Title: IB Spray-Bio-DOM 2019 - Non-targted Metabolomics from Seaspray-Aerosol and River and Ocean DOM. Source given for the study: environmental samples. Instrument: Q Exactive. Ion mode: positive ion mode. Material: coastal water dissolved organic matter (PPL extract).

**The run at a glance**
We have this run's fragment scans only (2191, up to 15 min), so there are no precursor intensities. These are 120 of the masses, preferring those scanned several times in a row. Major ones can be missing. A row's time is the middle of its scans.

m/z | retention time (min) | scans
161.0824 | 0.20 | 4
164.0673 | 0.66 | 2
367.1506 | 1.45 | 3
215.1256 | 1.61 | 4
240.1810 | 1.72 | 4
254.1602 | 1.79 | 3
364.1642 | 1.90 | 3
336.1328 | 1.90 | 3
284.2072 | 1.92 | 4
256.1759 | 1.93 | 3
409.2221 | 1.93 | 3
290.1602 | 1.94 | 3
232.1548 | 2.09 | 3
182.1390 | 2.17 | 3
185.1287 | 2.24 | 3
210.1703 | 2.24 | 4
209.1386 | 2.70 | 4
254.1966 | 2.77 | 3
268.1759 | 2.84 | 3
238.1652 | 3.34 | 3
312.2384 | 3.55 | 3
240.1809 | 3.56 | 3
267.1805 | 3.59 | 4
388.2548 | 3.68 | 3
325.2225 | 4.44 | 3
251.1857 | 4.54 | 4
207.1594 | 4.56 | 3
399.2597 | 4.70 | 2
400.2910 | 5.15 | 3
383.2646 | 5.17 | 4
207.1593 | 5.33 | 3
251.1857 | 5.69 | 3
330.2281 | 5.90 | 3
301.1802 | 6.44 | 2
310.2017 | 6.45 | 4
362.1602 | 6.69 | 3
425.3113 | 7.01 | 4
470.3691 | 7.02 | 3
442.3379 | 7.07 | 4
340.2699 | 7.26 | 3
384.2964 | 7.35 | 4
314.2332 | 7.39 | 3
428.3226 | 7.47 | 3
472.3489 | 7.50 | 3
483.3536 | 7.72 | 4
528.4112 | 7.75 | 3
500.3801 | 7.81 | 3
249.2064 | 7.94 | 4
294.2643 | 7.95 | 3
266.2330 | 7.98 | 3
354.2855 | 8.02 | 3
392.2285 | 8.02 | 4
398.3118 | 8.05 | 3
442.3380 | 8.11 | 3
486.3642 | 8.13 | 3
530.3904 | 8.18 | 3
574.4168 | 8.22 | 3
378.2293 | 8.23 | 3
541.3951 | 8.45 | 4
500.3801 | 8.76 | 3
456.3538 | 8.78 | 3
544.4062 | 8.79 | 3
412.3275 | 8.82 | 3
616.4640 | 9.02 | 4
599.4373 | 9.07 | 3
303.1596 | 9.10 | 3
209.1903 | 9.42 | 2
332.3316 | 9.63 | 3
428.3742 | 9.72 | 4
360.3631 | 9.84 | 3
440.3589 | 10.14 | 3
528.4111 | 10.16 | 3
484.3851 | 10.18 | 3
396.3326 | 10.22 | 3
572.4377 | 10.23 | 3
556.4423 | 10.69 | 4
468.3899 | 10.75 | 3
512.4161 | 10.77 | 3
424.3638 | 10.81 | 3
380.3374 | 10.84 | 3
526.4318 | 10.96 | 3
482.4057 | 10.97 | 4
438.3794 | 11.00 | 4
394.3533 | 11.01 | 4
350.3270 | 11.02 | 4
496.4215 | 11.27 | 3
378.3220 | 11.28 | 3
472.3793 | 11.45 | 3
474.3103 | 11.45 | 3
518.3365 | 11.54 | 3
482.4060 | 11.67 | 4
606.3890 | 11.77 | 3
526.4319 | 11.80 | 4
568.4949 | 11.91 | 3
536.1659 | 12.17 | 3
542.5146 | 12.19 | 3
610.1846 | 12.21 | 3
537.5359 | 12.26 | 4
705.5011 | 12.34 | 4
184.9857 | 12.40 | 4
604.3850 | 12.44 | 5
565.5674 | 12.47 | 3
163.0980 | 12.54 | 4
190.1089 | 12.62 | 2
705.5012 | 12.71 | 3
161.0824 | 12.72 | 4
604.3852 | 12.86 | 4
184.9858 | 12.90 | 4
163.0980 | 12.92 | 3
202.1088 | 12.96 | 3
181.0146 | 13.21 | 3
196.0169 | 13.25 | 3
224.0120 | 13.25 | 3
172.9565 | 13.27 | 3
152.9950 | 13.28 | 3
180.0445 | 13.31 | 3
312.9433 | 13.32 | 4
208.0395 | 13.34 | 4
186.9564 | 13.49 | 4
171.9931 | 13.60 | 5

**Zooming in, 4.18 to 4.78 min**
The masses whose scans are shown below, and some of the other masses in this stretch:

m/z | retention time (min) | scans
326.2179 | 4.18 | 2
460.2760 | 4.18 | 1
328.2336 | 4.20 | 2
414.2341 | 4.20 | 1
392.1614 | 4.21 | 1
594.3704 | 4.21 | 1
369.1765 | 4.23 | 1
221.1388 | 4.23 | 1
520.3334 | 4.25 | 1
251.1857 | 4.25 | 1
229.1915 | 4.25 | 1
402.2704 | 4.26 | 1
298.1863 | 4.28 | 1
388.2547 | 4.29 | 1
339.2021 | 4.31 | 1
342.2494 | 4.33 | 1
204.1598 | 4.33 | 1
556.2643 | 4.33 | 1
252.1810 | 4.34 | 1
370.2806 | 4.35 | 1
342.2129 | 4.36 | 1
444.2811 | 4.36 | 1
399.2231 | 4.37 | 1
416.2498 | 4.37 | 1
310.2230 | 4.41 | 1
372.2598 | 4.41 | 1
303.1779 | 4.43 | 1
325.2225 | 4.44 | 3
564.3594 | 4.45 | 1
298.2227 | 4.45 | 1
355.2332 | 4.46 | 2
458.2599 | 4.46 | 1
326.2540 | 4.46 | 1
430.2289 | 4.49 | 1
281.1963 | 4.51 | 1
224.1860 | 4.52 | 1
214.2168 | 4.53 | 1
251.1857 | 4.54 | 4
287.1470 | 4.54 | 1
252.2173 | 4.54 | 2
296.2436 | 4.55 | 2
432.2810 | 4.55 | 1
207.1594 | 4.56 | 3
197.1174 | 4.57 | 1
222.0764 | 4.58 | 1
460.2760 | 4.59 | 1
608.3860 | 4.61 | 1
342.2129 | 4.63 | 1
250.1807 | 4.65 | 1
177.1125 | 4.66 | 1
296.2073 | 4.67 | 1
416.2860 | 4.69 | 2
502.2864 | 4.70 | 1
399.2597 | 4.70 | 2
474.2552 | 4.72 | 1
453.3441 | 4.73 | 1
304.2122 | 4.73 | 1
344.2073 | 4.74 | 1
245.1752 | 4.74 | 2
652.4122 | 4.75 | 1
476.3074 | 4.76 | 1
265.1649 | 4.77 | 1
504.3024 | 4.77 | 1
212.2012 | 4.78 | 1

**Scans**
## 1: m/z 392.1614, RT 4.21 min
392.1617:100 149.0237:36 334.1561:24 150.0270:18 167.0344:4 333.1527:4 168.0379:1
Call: Best ion formula, uncertain: C15H28NaO10+. The selected precursor is its M+1 isotope peak.

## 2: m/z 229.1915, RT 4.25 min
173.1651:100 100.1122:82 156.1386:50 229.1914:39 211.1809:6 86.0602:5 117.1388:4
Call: The ion is C12H25N2O2+. (p = 1.00). Class: Carboxylic acids and derivatives.
Annotated peaks:
86.0602: C4H8NO+
100.1122: C6H14N+
117.1388: C6H17N2+
156.1386: C9H18NO+
173.1651: C9H21N2O+
211.1809: C12H23N2O+
229.1914: precursor

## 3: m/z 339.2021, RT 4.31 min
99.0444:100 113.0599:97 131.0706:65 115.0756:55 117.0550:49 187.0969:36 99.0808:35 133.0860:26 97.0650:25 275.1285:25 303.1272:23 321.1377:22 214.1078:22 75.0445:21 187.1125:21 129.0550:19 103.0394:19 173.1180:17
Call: Best ion formula, uncertain: C15H31O8+. (p = 0.81).
Annotated peaks:
75.0445: C3H7O2+
97.0650: C6H9O+
99.0444: C5H7O2+
99.0808: C6H11O+
103.0394: C4H7O3+
113.0599: C6H9O2+
115.0756: C6H11O2+
117.0550: C5H9O3+
129.0550: C6H9O3+
131.0706: C6H11O3+
133.0860: C6H13O3+
173.1180: C9H17O3+

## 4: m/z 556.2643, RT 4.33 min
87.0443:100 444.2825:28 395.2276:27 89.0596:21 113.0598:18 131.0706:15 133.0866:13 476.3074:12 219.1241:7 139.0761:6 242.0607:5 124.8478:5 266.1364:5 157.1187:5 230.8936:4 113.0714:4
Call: Best ion formula, uncertain: C20H46NO14S+. The call may need more than this one scan. (p = 0.72).
Annotated peaks:
87.0443: C4H7O2+
89.0596: C4H9O2+
113.0598: C6H9O2+
131.0706: C6H11O3+
133.0866: C6H13O3+
139.0761: C8H11O2+
395.2276: C18H35O9+
Structure candidates for C20H42O14S [M+NH4]+, most likely first:
O=S(=O)(O)OCCOCCOCCOCCOCCOCCOCCOCCOCCOCCO 0.40
not listed 0.60

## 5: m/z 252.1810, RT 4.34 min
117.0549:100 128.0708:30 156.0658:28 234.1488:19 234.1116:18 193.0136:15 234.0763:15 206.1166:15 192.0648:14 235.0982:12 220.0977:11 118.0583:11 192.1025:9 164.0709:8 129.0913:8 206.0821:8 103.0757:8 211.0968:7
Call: Small ions: 103.0757 C5H11O2+. Formula candidates: C11H26NO5+, score 0.12.

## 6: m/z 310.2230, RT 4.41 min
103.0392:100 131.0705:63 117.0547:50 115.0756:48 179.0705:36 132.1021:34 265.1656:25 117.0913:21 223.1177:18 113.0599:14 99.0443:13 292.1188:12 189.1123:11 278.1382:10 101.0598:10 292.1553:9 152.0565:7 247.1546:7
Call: Best ion formula, uncertain: C14H32NO6+. (p = 0.60).
Annotated peaks:
99.0443: C5H7O2+
101.0598: C5H9O2+
103.0392: C4H7O3+
113.0599: C6H9O2+
115.0756: C6H11O2+
117.0547: C5H9O3+
117.0913: C6H13O2+
131.0705: C6H11O3+
132.1021: C6H14NO2+
152.0565: C4H10NO5+
223.1177: C9H19O6+
247.1546: C12H23O5+
265.1656: C12H25O6+

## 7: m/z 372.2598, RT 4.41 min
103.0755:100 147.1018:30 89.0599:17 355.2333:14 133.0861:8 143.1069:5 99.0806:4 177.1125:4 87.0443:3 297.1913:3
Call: Likely COCCOCCOCCOCCOCCOCCOCCOC (C16H34O8, [M+NH4]+). (p = 0.79). Class: Organooxygen compounds.
Annotated peaks:
89.0599: C4H9O2+ from *COCCOC
99.0806: C6H11O+
103.0755: C5H11O2+ from *CCOCCOC
133.0861: C6H13O3+ from *COCCOCCOC
143.1069: C8H15O2+
147.1018: C7H15O3+ from *CCOCCOCCOC
355.2333: C16H35O8+
Structure candidates for C16H34O8 [M+NH4]+, most likely first:
COCCOCCOCCOCCOCCOCCOCCOC 0.79
not listed 0.21

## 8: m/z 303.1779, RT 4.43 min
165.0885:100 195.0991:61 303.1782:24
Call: C13H28NaO6+; most likely C13H28O6 as [M+Na]+. No structure assigned. This ion alone may not settle the call. (p = 0.92)

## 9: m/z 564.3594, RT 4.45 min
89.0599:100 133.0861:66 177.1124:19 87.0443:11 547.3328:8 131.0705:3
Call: C24H50O13, seen as [M+NH4]+. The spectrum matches dodecaethylene glycol, OCCOCCOCCOCCOCCOCCOCCOCCOCCOCCOCCOCCO (MSI level 2).
Annotated peaks:
87.0443: C4H7O2+
89.0599: C4H9O2+ from *CCOCCO
131.0705: C6H11O3+
133.0861: C6H13O3+ from *CCOCCOCCO
177.1124: C8H17O4+ from *CCOCCOCCOCCO
547.3328: C24H51O13+

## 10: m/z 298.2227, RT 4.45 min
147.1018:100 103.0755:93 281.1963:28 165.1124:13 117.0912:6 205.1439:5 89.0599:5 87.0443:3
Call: Comes out with scan 8, and the two masses fit one molecule, C13H28O6, as [M+Na]+ there and [M+NH4]+ here. So this ion is probably C13H32NO6+.
Annotated peaks:
89.0599: C4H9O2+
103.0755: C5H11O2+
117.0912: C6H13O2+
147.1018: C7H15O3+
165.1124: C7H17O4+
205.1439: C10H21O4+
281.1963: C13H29O6+
Structure candidates for C13H28O6 [M+NH4]+, most likely first:
OCCCOCCCOCCCOCCOCCO (in silico) 0.09
OCCCOCC(COCCCO)COCCCO 0.03
COCCOCCCOCCOCCOCCOC (in silico) 0.03
OCCCOCCCOCCOCCOCCCO (in silico) 0.03
not listed 0.82

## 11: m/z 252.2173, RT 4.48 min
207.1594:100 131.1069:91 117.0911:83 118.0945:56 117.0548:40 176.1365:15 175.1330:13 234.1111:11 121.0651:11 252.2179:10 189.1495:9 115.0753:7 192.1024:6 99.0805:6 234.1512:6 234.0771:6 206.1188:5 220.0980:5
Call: C12H30NO4+; most likely C12H26O4 as [M+NH4]+. No structure assigned. (p = 0.91). Class: Organooxygen compounds.
Annotated peaks:
99.0805: C6H11O+
115.0753: C6H11O2+
117.0548: C5H9O3+
117.0911: C6H13O2+
131.1069: C7H15O2+
175.1330: C9H19O3+
189.1495: C10H21O3+
207.1594: C10H23O4+
252.2179: precursor

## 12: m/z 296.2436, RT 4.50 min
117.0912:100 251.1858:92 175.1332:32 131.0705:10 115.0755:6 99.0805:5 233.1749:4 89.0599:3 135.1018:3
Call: Tentatively CCOCC(C)OCC(C)OCC(C)OCC(C)O (C14H30O5, [M+NH4]+). (p = 0.62). Class: Organooxygen compounds.
Annotated peaks:
99.0805: C6H11O+
115.0755: C6H11O2+
117.0912: C6H13O2+
131.0705: C6H11O3+
233.1749: C12H25O4+
251.1858: C12H27O5+
Structure candidates for C14H30O5 [M+NH4]+, most likely first:
CCOCC(C)OCC(C)OCC(C)OCC(C)O 0.62
2-[2-[2-(2-ethoxypropoxy)propoxy]propoxy]propan-1-ol, CCOC(C)COC(C)COC(C)COC(C)CO 0.06
not listed 0.32

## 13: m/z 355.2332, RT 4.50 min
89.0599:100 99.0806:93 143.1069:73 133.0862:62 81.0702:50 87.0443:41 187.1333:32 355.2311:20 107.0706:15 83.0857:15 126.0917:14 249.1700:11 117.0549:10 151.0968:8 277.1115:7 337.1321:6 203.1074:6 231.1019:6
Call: Elutes with scan 7, and together they fit one molecule, C16H34O8, as [M+NH4]+ there and [M+H]+ here. So this ion is probably C16H35O8+.
Annotated peaks:
81.0702: C6H9+
83.0857: C6H11+
87.0443: C4H7O2+
89.0599: C4H9O2+
99.0806: C6H11O+
107.0706: C4H11O3+
117.0549: C5H9O3+
133.0862: C6H13O3+
143.1069: C8H15O2+
151.0968: C6H15O4+
187.1333: C10H19O3+
249.1700: C12H25O5+
355.2311: precursor
Structure candidates for C16H34O8 [M+H]+, most likely first:
CCC(CO)(COCCOCCO)COCCOCCOCCO (in silico) 0.15
not listed 0.85

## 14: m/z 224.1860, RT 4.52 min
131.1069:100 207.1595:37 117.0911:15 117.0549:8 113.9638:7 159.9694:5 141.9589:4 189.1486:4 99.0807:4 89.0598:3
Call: C10H26NO4+; most likely C10H22O4 as [M+NH4]+. No structure assigned. (p = 0.96).
Annotated peaks:
117.0549: C5H9O3+
117.0911: C6H13O2+
131.1069: C7H15O2+
189.1486: C10H21O3+
207.1595: C10H23O4+
Structure candidates for C10H22O4 [M+NH4]+, most likely first:
COCC(C)OCC(C)OCC(C)O 0.08
3-[3-(3-methoxypropoxy)propoxy]propan-1-ol, COCCCOCCCOCCCO 0.07
1-[1-(2-methoxypropoxy)propan-2-yloxy]propan-2-ol, COC(C)COCC(C)OCC(C)O 0.07
1-[2-(2-methoxypropoxy)propoxy]propan-2-ol, COC(C)COC(C)COCC(C)O 0.03
not listed 0.75

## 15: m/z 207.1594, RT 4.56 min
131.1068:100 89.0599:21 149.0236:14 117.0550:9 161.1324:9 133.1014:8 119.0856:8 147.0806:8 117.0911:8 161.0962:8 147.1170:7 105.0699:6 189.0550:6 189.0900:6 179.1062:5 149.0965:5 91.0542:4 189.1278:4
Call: Comes out with scan 14, and the two masses fit one molecule, C10H22O4, as [M+NH4]+ there and [M+H]+ here. The ion is then C10H23O4+.
Annotated peaks:
89.0599: C4H9O2+
91.0542: C7H7+
105.0699: C8H9+
117.0911: C6H13O2+
119.0856: C9H11+
131.1068: C7H15O2+

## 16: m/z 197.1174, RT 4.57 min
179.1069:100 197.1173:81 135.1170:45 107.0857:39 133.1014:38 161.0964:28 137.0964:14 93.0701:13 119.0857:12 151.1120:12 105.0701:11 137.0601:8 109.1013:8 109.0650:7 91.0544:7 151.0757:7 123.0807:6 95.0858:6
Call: [M+H]+ of Loliolide (C11H16O3); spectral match. CC1(C)CC(O)CC2(C)OC(=O)C=C12. (Organoheterocyclic compounds / Benzofurans).
Annotated peaks:
91.0544: C7H7+
93.0701: C7H9+
95.0858: C7H11+
105.0701: C8H9+
107.0857: C8H11+
109.0650: C7H9O+
109.1013: C8H13+
119.0857: C9H11+
123.0807: C8H11O+
133.1014: C10H13+
135.1170: C10H15+
137.0601: C8H9O2+
137.0964: C9H13O+
151.0757: C9H11O2+
151.1120: C10H15O+
161.0964: C11H13O+
179.1069: C11H15O2+
197.1173: precursor

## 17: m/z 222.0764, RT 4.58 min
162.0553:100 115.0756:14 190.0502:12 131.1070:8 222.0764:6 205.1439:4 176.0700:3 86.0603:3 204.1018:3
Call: C11H12NO4+; most likely C11H11NO4 as [M+H]+. No structure assigned. (p = 0.70).
Annotated peaks:
162.0553: C9H8NO2+
190.0502: C10H8NO3+
222.0764: precursor

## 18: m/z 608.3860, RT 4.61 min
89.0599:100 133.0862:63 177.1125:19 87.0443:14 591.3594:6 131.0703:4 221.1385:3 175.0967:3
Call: C26H54O14, [M+NH4]+: HO-PEG13-OH or an isomer (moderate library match). OCCOCCOCCOCCOCCOCCOCCOCCOCCOCCOCCOCCOCCO.
Annotated peaks:
87.0443: C4H7O2+
89.0599: C4H9O2+
133.0862: C6H13O3+
177.1125: C8H17O4+
221.1385: C10H21O5+

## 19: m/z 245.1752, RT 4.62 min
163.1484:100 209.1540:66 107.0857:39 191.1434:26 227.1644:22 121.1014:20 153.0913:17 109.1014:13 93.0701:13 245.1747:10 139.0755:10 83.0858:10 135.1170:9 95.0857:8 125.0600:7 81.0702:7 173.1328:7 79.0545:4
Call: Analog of 3-hydroxylauric acid (CCCCCCCCCC(O)CC(=O)O); mass difference +27.9949, +CO. So [M+H]+ of C13H24O4. Treat the relationship as a lead only.
Annotated peaks:
79.0545: C6H7+
81.0702: C6H9+
83.0858: C6H11+
93.0701: C7H9+
95.0857: C7H11+
107.0857: C8H11+
109.1014: C8H13+
121.1014: C9H13+
125.0600: C7H9O2+
135.1170: C10H15+
163.1484: C12H19+
191.1434: C13H19O+
209.1540: C13H21O2+
227.1644: C13H23O3+
245.1747: precursor

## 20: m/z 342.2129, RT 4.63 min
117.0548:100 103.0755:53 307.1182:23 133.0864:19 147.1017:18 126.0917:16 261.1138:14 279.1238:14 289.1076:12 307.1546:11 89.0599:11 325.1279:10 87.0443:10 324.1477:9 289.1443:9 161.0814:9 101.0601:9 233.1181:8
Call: C14H32NO8+; most likely C14H28O8 as [M+NH4]+. No structure assigned. (p = 0.96). Class: Carboxylic acids and derivatives.
Annotated peaks:
87.0443: C4H7O2+
89.0599: C4H9O2+
101.0601: C5H9O2+
103.0755: C5H11O2+
117.0548: C5H9O3+
133.0864: C6H13O3+
147.1017: C7H15O3+
161.0814: C7H13O4+
Structure candidates for C14H28O8 [M+NH4]+, most likely first:
COCCOCCOCCOCCOCCOCC(=O)OC 0.44
not listed 0.56

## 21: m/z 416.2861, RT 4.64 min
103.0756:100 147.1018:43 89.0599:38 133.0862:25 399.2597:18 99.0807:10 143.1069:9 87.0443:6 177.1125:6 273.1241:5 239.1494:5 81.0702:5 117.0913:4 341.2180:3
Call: C18H42NO9+; most likely C18H38O9 as [M+NH4]+. No structure assigned. (p = 0.99). Class: Organooxygen compounds.
Annotated peaks:
81.0702: C6H9+
87.0443: C4H7O2+
89.0599: C4H9O2+
99.0807: C6H11O+
103.0756: C5H11O2+
133.0862: C6H13O3+
143.1069: C8H15O2+
147.1018: C7H15O3+
177.1125: C8H17O4+
239.1494: C10H23O6+
399.2597: C18H39O9+
Structure candidates for C18H38O9 [M+NH4]+, most likely first:
COCCOCCOCCOCCOCCOCCOCCOCCOC 0.17
CC(O)COC(C)COCCOCCOCCOCCOCCOCCO (in silico) 0.09
COCCOCCOCCOCCOCCOCCCOCCOCCO 0.03
not listed 0.71

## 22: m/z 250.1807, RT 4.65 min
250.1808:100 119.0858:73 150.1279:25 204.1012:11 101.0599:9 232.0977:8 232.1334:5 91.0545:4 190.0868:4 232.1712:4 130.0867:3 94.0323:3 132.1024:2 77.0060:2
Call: C15H24NO2+; most likely C15H23NO2 as [M+H]+. No structure assigned. (p = 0.91).
Annotated peaks:
91.0545: C7H7+
101.0599: C5H9O2+
119.0858: C9H11+
130.0867: C6H12NO2+
150.1279: C10H16N+
250.1808: precursor

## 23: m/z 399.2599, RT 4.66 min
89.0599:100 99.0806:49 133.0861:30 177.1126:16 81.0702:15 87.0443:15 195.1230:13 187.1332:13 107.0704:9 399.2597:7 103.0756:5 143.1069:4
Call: Appears at about the same time as scan 21, and together they fit one molecule, C18H38O9, as [M+NH4]+ there and [M+H]+ here. So this ion is probably C18H39O9+.
Annotated peaks:
81.0702: C6H9+
87.0443: C4H7O2+
89.0599: C4H9O2+
99.0806: C6H11O+
103.0756: C5H11O2+
107.0704: C4H11O3+
133.0861: C6H13O3+
143.1069: C8H15O2+
177.1126: C8H17O4+
187.1332: C10H19O3+
195.1230: C8H19O5+
399.2597: precursor

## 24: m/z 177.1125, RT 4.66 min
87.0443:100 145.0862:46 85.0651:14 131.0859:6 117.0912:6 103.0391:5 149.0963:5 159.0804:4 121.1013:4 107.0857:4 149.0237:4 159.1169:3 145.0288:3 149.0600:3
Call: C8H17O4+; most likely C8H16O4 as [M+H]+. No structure assigned. (p = 0.95).
Annotated peaks:
85.0651: C5H9O+
87.0443: C4H7O2+
103.0391: C4H7O3+
117.0912: C6H13O2+
145.0862: C7H13O3+

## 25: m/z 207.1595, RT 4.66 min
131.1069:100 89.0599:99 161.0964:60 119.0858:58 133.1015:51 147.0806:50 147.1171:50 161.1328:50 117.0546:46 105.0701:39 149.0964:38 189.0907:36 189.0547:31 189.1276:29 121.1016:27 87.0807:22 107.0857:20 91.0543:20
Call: Appears at about the same time as scan 14, and together they fit one molecule, C10H22O4, as [M+NH4]+ there and [M+H]+ here. So this ion is probably C10H23O4+.

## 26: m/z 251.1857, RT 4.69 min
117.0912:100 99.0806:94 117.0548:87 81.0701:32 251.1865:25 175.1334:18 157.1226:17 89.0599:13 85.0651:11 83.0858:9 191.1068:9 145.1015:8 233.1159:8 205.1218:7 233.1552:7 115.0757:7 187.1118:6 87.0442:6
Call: The ion is C12H27O5+. (p = 0.99). Class: Organooxygen compounds.
Annotated peaks:
81.0701: C6H9+
83.0858: C6H11+
85.0651: C5H9O+
87.0442: C4H7O2+
89.0599: C4H9O2+
99.0806: C6H11O+
115.0757: C6H11O2+
117.0548: C5H9O3+
117.0912: C6H13O2+
157.1226: C9H17O2+
175.1334: C9H19O3+
251.1865: precursor

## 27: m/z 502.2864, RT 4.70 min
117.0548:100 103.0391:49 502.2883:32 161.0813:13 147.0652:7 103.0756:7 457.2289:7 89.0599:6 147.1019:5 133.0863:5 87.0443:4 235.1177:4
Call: C21H44NO12+; most likely C21H40O12 as [M+NH4]+. No structure assigned. (p = 0.98). Class: Carboxylic acids and derivatives.
Annotated peaks:
87.0443: C4H7O2+
89.0599: C4H9O2+
103.0391: C4H7O3+
103.0756: C5H11O2+
117.0548: C5H9O3+
133.0863: C6H13O3+
147.0652: C6H11O4+
147.1019: C7H15O3+
161.0813: C7H13O4+
457.2289: C19H37O12+
502.2883: precursor
Structure candidates for C21H40O12 [M+NH4]+, most likely first:
COC(=O)CCOCCOCCOCCOCCOCCOCCOCCOCC(=O)OC 0.12
CCOC(=O)COCCOCCOCCOCCOCCOCCOCCOCC(=O)OC (in silico) 0.11
COC(=O)CCOCCOCCOCCOCCOCCOCCOCCOCCC(=O)O 0.06
CCOC(=O)CCOCCOCCOCCOCCOCCOCCOCCOCC(=O)O 0.04
not listed 0.67

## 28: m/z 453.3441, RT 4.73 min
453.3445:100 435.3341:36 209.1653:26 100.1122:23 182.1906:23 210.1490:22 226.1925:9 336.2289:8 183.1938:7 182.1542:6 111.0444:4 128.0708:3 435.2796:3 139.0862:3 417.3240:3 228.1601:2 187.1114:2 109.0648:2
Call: The ion is C24H45N4O4+. (p = 1.00). Class: Lactams.
Annotated peaks:
100.1122: C6H14N+
109.0648: C7H9O+
111.0444: C6H7O2+
128.0708: C6H10NO2+
139.0862: C7H11N2O+
182.1542: C11H20NO+
182.1906: C12H24N+
187.1114: C13H15O+
209.1653: C12H21N2O+
210.1490: C12H20NO2+
226.1925: C12H24N3O+
228.1601: C12H22NO3+
336.2289: C18H30N3O3+
417.3240: C24H41N4O2+
435.3341: C24H43N4O3+
453.3445: precursor

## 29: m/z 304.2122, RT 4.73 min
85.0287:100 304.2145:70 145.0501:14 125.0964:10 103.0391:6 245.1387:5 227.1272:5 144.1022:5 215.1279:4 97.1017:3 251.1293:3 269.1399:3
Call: Lipid: CAR 8:0;O (C15H29NO5, [M+H]+).
Annotated peaks:
85.0287: C4H5O2+
103.0391: C4H7O3+
125.0964: C8H13O+
144.1022: C7H14NO2+
145.0501: C6H9O4+
215.1279: C11H19O4+
227.1272: C12H19O4+
245.1387: C12H21O5+
304.2145: precursor

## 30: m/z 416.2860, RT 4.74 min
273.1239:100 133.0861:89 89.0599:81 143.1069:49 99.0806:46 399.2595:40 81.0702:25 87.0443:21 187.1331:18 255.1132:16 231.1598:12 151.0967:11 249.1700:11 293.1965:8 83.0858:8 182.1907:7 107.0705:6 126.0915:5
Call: C18H42NO9+; most likely C18H38O9 as [M+NH4]+. No structure assigned. (p = 0.97). Class: Organooxygen compounds.
Annotated peaks:
81.0702: C6H9+
83.0858: C6H11+
87.0443: C4H7O2+
89.0599: C4H9O2+
99.0806: C6H11O+
107.0705: C4H11O3+
133.0861: C6H13O3+
143.1069: C8H15O2+
151.0967: C6H15O4+
182.1907: C12H24N+
187.1331: C10H19O3+
399.2595: C18H39O9+

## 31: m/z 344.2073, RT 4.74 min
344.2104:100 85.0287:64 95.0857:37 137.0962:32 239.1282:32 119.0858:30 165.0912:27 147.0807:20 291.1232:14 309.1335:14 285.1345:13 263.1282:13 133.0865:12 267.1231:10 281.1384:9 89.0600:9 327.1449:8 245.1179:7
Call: acylcarnitine; CAR 10:2;O2; C17H29NO6; [M+H]+.
Annotated peaks:
85.0287: C4H5O2+
89.0600: C4H9O2+
95.0857: C7H11+
119.0858: C9H11+
133.0865: C6H13O3+
137.0962: C9H13O+
147.0807: C10H11O+
165.0912: C10H13O2+
239.1282: C13H19O4+
245.1179: C15H17O3+
263.1282: C15H19O4+
267.1231: C14H19O5+
281.1384: C15H21O5+
285.1345: C14H21O6+
344.2104: precursor

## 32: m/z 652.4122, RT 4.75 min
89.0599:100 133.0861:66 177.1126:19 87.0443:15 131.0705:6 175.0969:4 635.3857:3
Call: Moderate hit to HO-PEG14-OH, OCCOCCOCCOCCOCCOCCOCCOCCOCCOCCOCCOCCOCCOCCO; C28H58O15 as [M+NH4]+. The formula is firmer than the structure.
Annotated peaks:
87.0443: C4H7O2+
89.0599: C4H9O2+
131.0705: C6H11O3+
133.0861: C6H13O3+
175.0969: C8H15O4+
177.1126: C8H17O4+
635.3857: C28H59O15+

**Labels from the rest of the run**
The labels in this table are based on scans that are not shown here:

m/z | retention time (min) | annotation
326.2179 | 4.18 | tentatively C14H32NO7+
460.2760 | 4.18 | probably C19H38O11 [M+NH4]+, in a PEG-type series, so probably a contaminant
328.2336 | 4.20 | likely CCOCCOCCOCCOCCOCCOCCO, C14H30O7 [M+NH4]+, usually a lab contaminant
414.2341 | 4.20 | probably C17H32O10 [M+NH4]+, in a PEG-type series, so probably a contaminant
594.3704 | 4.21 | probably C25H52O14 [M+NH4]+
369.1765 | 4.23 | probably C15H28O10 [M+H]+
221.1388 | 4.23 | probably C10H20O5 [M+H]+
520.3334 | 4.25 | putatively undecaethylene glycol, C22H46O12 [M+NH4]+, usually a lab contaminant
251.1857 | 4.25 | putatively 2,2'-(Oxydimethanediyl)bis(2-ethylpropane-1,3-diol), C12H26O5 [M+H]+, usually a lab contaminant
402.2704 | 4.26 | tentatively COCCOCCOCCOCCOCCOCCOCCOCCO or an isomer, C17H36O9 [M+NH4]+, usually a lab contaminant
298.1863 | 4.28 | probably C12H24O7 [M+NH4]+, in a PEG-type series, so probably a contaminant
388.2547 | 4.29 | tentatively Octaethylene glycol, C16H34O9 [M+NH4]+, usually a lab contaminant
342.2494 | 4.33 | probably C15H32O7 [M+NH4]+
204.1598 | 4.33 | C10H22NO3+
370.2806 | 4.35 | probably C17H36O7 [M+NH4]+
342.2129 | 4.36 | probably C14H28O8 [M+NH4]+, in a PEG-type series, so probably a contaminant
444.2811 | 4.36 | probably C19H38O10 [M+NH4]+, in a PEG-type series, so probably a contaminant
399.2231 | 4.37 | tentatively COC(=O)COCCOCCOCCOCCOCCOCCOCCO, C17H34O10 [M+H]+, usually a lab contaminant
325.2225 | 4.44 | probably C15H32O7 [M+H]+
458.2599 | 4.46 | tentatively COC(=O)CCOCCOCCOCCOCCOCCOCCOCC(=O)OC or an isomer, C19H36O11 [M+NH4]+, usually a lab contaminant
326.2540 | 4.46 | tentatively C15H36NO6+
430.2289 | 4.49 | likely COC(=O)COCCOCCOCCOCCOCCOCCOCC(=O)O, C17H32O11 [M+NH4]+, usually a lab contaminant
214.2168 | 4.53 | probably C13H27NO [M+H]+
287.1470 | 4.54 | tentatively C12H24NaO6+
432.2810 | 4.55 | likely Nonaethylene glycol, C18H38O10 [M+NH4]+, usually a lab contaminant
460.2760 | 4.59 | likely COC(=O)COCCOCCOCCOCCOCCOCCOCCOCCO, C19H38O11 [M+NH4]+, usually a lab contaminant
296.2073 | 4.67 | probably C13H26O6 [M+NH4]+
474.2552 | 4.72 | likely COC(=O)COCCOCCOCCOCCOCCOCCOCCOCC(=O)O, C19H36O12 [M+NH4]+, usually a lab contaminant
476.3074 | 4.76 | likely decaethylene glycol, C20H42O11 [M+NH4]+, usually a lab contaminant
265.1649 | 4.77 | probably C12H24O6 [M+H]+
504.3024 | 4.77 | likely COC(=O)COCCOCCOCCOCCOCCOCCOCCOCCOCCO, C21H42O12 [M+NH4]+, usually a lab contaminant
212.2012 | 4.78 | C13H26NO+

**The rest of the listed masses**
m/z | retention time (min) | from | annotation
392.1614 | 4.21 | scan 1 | perhaps an isotope peak of C15H28NaO10+
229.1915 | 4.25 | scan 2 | C12H25N2O2+
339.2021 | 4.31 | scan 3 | tentatively C15H31O8+
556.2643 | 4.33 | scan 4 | tentatively C20H46NO14S+, in a PEG-type series, so probably a contaminant
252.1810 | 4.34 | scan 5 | unassigned
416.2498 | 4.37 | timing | probably [M+NH4]+ of the molecule that gives 399.2231 (tentatively COC(=O)COCCOCCOCCOCCOCCOCCOCCO), usually a lab contaminant
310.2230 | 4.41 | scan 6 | tentatively C14H32NO6+
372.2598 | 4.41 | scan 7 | likely COCCOCCOCCOCCOCCOCCOCCOC, C16H34O8 [M+NH4]+, usually a lab contaminant
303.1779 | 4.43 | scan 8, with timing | probably [M+Na]+ of the molecule that gives 298.2227 (C13H28O6)
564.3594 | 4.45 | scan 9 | putatively dodecaethylene glycol, C24H50O13 [M+NH4]+, usually a lab contaminant
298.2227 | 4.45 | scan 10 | probably C13H28O6 [M+NH4]+
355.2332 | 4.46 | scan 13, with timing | probably [M+H]+ of the molecule that gives 372.2598 (likely COCCOCCOCCOCCOCCOCCOCCOC), usually a lab contaminant
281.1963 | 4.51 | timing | probably [M+H]+ of the molecule that gives 298.2227 (C13H28O6)
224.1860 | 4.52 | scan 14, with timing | probably [M+NH4]+ of the molecule that gives 207.1594 (C10H22O4)
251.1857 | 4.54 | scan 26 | C12H27O5+
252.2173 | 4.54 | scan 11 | probably C12H26O4 [M+NH4]+
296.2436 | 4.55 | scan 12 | tentatively CCOCC(C)OCC(C)OCC(C)OCC(C)O, C14H30O5 [M+NH4]+, usually a lab contaminant
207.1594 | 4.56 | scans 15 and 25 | probably C10H22O4 [M+H]+
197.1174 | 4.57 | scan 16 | putatively Loliolide, C11H16O3 [M+H]+
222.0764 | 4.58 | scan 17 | probably C11H11NO4 [M+H]+
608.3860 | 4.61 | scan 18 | tentatively HO-PEG13-OH or an isomer, C26H54O14 [M+NH4]+, usually a lab contaminant
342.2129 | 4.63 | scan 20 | probably C14H28O8 [M+NH4]+, in a PEG-type series, so probably a contaminant
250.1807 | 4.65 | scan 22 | probably C15H23NO2 [M+H]+
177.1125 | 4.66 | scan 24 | probably C8H16O4 [M+H]+
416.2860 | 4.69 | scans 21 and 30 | probably C18H38O9 [M+NH4]+, in a PEG-type series, so probably a contaminant
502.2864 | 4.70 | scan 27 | probably C21H40O12 [M+NH4]+, in a PEG-type series, so probably a contaminant
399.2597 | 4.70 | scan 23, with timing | probably [M+H]+ of the molecule that gives 416.2860 (C18H38O9), in a PEG-type series, so probably a contaminant
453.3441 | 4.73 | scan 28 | C24H45N4O4+
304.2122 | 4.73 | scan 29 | CAR 8:0;O, C15H29NO5 [M+H]+
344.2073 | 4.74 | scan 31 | CAR 10:2;O2, C17H29NO6 [M+H]+
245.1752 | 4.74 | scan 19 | probably C13H24O4 [M+H]+
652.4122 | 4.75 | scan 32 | tentatively HO-PEG14-OH or an isomer, C28H58O15 [M+NH4]+, usually a lab contaminant

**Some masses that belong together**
- At 4.37 min, 2 masses probably come from one molecule, tentatively COC(=O)COCCOCCOCCOCCOCCOCCOCCO (C17H34O10), usually a lab contaminant: 399.2231 [M+H]+ and 416.2498 [M+NH4]+.
- At 4.41 min, 2 masses probably come from one molecule, likely COCCOCCOCCOCCOCCOCCOCCOC (C16H34O8), usually a lab contaminant: 372.2598 [M+NH4]+ and 355.2332 [M+H]+.
- At 4.45 min, 3 masses probably come from one molecule, C13H28O6: 298.2227 [M+NH4]+, 281.1963 [M+H]+ and 303.1779 [M+Na]+.
- At 4.56 min, 2 masses probably come from one molecule, C10H22O4: 207.1594 [M+H]+ and 224.1860 [M+NH4]+.
- At 4.69 min, 2 masses probably come from one molecule, C18H38O9, in a PEG-type series, so probably a contaminant: 416.2860 [M+NH4]+ and 399.2597 [M+H]+.